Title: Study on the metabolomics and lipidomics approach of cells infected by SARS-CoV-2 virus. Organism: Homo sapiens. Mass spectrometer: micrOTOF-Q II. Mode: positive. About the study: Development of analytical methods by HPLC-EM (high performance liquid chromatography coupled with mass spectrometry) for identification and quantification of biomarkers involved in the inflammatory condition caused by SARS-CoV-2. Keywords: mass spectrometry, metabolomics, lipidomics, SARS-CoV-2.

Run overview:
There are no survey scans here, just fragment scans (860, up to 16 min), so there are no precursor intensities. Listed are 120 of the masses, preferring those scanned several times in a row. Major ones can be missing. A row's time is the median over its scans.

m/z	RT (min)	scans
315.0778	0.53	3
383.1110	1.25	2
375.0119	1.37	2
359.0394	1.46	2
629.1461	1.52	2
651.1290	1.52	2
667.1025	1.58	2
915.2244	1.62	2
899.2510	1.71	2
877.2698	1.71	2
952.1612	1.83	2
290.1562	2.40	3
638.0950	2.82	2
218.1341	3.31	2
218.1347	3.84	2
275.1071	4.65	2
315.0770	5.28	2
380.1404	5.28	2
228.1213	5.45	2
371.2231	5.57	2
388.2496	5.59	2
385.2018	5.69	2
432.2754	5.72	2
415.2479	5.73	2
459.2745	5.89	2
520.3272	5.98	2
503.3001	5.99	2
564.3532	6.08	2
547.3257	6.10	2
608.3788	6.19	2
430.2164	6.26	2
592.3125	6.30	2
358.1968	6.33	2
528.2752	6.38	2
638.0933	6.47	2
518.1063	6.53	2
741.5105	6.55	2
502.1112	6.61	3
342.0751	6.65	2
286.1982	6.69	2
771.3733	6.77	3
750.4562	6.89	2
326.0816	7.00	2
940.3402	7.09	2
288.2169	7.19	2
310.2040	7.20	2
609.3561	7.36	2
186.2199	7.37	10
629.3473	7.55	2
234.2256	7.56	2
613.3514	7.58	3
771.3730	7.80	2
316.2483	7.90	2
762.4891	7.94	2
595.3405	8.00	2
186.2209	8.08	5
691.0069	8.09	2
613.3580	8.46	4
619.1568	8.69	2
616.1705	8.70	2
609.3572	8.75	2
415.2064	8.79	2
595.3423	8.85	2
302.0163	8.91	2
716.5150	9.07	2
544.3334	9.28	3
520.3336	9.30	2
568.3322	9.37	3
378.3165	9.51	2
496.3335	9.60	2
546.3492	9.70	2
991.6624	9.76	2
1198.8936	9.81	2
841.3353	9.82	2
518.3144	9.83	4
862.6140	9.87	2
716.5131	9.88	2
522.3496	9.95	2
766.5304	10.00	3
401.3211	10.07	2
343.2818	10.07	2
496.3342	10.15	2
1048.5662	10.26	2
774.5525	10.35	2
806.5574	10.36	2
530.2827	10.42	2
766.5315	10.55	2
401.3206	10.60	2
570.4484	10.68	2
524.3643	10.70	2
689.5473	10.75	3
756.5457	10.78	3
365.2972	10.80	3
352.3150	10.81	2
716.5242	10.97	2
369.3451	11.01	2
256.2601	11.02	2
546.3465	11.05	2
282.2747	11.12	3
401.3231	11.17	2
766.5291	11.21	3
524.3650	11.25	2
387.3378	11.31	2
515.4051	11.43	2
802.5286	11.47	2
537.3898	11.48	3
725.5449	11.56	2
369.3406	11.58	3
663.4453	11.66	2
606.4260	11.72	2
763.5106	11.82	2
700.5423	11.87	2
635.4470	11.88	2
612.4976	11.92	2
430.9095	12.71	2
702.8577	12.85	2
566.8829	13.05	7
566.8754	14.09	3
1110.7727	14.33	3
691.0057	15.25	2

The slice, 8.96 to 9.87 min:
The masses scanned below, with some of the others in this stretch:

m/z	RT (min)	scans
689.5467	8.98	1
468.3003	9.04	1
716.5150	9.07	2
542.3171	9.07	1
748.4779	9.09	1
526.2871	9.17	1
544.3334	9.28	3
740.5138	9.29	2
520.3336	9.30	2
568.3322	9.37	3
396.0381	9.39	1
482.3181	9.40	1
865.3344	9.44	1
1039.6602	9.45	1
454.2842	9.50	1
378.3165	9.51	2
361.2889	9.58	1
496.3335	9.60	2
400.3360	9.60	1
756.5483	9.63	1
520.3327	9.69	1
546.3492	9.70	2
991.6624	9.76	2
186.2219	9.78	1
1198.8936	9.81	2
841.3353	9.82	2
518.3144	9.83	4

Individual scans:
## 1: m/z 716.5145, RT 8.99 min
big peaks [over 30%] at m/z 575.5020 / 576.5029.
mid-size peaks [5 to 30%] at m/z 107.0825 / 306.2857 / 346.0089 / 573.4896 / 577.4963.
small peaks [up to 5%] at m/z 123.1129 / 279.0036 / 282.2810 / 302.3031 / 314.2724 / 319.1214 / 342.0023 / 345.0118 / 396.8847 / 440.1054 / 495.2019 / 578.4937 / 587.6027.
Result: [M+H]+ of PE 34:2, C39H74NO8P (rule-based lipid annotation).
Peak assignments: 575.5020: C37H67O4+

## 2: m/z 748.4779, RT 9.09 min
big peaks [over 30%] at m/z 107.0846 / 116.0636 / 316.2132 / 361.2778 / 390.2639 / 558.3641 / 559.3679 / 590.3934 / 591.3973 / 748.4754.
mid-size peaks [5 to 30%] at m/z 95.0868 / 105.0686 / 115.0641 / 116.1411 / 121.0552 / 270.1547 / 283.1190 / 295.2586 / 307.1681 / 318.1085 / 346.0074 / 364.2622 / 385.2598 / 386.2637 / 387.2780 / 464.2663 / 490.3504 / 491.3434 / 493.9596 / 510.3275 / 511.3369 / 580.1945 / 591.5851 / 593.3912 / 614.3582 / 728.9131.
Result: By mass alone: 107.0846 C8H11+, 105.0686 C8H9+. Formula: undetermined. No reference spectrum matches.

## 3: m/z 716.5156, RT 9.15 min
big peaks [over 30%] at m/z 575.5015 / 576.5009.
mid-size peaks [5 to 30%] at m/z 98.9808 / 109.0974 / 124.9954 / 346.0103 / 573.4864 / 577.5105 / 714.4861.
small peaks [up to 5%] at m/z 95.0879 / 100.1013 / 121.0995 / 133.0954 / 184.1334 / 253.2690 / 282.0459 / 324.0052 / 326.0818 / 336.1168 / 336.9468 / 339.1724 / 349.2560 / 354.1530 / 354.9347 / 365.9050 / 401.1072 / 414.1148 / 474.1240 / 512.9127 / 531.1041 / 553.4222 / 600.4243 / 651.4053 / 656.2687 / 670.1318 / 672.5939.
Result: phosphatidylethanolamine; PE 34:2; C39H74NO8P; [M+H]+. Sum composition; the individual chains are not resolved.
Peak assignments: 573.4864: C37H65O4+; 575.5015: C37H67O4+

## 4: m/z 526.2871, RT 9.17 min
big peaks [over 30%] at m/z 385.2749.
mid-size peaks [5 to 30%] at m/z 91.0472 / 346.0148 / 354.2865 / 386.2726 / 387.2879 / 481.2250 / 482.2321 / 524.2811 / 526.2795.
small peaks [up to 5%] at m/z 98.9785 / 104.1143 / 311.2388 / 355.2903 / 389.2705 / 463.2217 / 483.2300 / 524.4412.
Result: Fragments are those of a lysophosphatidylethanolamine. Mass fits LPE 22:6, C27H44NO7P, as [M+H]+.
Peak assignments: 387.2879: C25H39O3+

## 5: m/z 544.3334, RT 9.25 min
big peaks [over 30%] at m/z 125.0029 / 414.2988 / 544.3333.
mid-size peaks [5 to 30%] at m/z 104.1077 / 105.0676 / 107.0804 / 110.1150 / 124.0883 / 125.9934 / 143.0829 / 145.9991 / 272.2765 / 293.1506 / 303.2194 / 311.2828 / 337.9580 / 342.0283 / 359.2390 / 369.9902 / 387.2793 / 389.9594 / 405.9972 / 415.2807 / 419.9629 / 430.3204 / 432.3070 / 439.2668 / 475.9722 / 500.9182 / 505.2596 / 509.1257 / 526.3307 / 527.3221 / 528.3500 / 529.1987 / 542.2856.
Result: Tentative composition C28H51NO7P+. This scan alone may not settle the call.

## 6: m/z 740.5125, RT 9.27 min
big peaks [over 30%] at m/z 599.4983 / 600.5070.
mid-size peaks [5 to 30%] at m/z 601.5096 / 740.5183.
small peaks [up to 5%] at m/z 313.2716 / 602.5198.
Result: Fragments are those of a phosphatidylethanolamine. Mass fits PE 36:4, C41H74NO8P, as [M+H]+.
Peak assignments: 313.2716: C19H37O3+; 599.4983: C39H67O4+; 600.5070: C35H71NO4P+; 740.5183: precursor

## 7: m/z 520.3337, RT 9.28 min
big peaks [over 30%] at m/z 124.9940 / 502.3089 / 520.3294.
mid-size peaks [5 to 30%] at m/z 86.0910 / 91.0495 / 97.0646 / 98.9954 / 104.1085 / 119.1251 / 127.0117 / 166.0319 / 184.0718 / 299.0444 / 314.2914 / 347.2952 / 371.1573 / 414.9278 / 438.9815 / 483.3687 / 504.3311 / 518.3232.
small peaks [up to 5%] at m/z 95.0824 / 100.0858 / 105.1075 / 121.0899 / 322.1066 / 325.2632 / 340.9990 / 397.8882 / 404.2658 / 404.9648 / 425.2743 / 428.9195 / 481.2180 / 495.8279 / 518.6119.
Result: By mass alone: 100.0858 C4H10N3+, 97.0646 C6H9O+. Formula: undetermined. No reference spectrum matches.

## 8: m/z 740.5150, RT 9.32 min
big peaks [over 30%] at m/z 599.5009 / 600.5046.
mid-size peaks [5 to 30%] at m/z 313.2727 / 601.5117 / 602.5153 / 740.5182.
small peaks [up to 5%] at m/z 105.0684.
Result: PE 36:4, C41H74NO8P, [M+H]+; phosphatidylethanolamine by its class-specific fragments.
Peak assignments: 313.2727: C19H37O3+; 599.5009: C39H67O4+; 601.5117: C39H69O4+; 740.5182: precursor

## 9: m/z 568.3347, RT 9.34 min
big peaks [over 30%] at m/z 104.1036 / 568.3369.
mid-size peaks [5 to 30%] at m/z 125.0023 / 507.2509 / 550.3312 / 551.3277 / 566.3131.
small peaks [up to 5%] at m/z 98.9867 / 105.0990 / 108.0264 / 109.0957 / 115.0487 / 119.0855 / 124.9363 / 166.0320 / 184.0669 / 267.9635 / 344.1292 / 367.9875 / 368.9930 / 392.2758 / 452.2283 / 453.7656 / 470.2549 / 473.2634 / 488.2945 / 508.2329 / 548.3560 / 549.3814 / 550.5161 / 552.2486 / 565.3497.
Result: Composition C30H51NO7P+; not identified further.

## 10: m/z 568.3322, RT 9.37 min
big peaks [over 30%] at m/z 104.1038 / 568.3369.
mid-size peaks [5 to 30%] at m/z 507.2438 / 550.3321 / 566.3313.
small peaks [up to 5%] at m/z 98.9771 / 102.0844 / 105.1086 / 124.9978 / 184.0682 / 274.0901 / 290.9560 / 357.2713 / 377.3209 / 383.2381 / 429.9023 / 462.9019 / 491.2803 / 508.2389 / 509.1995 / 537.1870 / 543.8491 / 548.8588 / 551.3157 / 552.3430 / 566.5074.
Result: Composition C30H51NO7P+; not identified further. This scan alone may not settle the call.

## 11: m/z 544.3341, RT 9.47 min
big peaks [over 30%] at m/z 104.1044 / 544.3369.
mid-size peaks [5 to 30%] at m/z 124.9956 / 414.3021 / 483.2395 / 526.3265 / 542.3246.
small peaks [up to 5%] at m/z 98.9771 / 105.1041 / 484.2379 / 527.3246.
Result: Tentative composition C28H51NO7P+.

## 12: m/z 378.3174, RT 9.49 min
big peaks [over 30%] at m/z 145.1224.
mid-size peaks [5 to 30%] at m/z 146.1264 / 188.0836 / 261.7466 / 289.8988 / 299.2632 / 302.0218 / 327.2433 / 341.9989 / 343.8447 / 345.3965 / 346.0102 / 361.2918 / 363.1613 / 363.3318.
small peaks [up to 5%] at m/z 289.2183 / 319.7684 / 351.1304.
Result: Tentative composition C20H44NO5+.
Peak assignments: 145.1224: C8H17O2+; 361.2918: C20H41O5+

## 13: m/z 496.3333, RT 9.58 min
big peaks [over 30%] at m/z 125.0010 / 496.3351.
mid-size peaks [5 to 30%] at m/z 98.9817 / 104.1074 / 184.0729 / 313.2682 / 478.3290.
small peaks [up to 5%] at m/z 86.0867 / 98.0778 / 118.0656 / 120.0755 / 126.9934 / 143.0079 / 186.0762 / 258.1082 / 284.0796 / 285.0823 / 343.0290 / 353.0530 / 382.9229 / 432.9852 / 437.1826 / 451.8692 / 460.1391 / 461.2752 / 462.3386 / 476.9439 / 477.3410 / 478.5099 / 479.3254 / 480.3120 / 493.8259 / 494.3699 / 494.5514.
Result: lysophosphatidylcholine; LPC 16:0; C24H50NO7P; [M+H]+.
Peak assignments: 184.0729: C5H15NO4P+; 258.1082: C8H21NO6P+; 478.3290: C24H49NO6P+; 496.3351: precursor

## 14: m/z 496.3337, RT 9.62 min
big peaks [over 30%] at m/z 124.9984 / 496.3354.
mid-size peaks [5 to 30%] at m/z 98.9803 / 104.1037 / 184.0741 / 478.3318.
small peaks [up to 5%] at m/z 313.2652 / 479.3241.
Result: Composition C24H51NO7P+; not identified further.
Peak assignments: 124.9984: C2H6O4P+; 496.3354: precursor

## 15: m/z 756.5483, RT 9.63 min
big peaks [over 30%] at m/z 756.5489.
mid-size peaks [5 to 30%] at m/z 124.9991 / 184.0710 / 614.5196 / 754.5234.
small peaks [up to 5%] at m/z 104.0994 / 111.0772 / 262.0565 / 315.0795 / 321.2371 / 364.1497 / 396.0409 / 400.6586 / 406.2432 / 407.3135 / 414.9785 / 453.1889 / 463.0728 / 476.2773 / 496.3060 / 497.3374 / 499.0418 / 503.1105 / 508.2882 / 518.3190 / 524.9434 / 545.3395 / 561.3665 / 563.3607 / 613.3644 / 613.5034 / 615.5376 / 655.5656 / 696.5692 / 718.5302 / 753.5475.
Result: Lipid: PC 34:3 (C42H78NO8P, [M+H]+).
Peak assignments: 124.9991: C2H6O4P+; 184.0710: C5H15NO4P+; 364.1497: C15H27NO7P+; 407.3135: C25H43O4+; 476.2773: C23H43NO7P+; 497.3374: C28H50O5P+; 518.3190: C26H49NO7P+; 614.5196: C36H73NO4P+; 718.5302: C39H77NO8P+; 756.5489: precursor

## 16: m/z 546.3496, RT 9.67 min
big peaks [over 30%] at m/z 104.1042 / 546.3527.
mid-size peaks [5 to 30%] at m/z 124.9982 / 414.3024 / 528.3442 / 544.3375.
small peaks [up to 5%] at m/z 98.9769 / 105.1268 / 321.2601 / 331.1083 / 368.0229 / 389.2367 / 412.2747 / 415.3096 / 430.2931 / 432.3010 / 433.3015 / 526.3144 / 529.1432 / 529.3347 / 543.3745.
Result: Composition C28H53NO7P+; not identified further.

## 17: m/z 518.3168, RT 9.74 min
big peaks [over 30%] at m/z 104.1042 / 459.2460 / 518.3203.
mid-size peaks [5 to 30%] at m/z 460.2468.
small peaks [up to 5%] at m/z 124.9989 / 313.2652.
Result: A weak lead: LPC 16:0, C24H50NO7P, [M+Na]+. This scan alone may not settle the call.
Peak assignments: 459.2460: C21H41NaO7P+; 518.3203: precursor

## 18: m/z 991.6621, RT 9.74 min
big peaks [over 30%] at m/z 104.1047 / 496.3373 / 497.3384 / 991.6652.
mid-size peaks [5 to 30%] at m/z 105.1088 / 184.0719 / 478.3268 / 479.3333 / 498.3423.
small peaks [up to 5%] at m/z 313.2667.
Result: Elutes with scan 17, and together they fit one molecule, C24H50NO7P, as [M+Na]+ there and [2M+H]+ here. So this ion is probably C48H101N2O14P2+.
Peak assignments: 184.0719: C5H15NO4P+; 479.3333: C28H47O6+; 991.6652: precursor

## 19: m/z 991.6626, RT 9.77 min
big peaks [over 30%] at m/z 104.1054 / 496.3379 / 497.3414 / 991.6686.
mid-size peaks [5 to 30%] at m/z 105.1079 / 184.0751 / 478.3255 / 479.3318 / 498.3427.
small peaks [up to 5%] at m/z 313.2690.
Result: Elutes with scan 17, and the two masses fit one molecule, C24H50NO7P, as [M+Na]+ there and [2M+H]+ here. That would make the ion C48H101N2O14P2+.
Peak assignments: 104.1054: C5H14NO+; 184.0751: C12H10NO+; 991.6686: precursor

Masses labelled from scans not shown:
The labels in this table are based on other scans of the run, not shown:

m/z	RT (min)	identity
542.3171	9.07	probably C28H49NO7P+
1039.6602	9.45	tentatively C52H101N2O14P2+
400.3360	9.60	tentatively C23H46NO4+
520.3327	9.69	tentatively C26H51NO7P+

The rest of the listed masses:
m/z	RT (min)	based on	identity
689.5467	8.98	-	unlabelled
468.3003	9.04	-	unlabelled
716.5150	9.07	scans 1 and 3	PE 34:2, C39H74NO8P [M+H]+
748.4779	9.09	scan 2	unlabelled
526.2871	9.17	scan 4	LPE 22:6, C27H44NO7P [M+H]+
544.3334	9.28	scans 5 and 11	tentatively C28H51NO7P+
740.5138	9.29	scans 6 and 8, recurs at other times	PE 36:4, C41H74NO8P [M+H]+ (perhaps background, or a peak's tail)
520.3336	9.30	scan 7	unlabelled
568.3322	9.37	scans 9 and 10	probably C30H51NO7P+
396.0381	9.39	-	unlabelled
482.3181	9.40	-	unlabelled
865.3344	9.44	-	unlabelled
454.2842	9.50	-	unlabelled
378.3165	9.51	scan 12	tentatively C20H44NO5+
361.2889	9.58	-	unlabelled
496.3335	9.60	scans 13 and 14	LPC 16:0, C24H50NO7P [M+H]+
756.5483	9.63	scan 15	PC 34:3, C42H78NO8P [M+H]+
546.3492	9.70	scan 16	probably C28H53NO7P+
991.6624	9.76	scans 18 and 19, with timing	probably [2M+H]+ of the molecule that gives 518.3144 (tentatively LPC 16:0)
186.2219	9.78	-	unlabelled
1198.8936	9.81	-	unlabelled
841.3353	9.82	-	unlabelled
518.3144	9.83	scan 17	tentatively LPC 16:0, C24H50NO7P [M+Na]+

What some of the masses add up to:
- At 9.83 min, 2 masses probably come from one molecule, tentatively LPC 16:0 (C24H50NO7P): 518.3144 [M+Na]+ and 991.6624 [2M+H]+.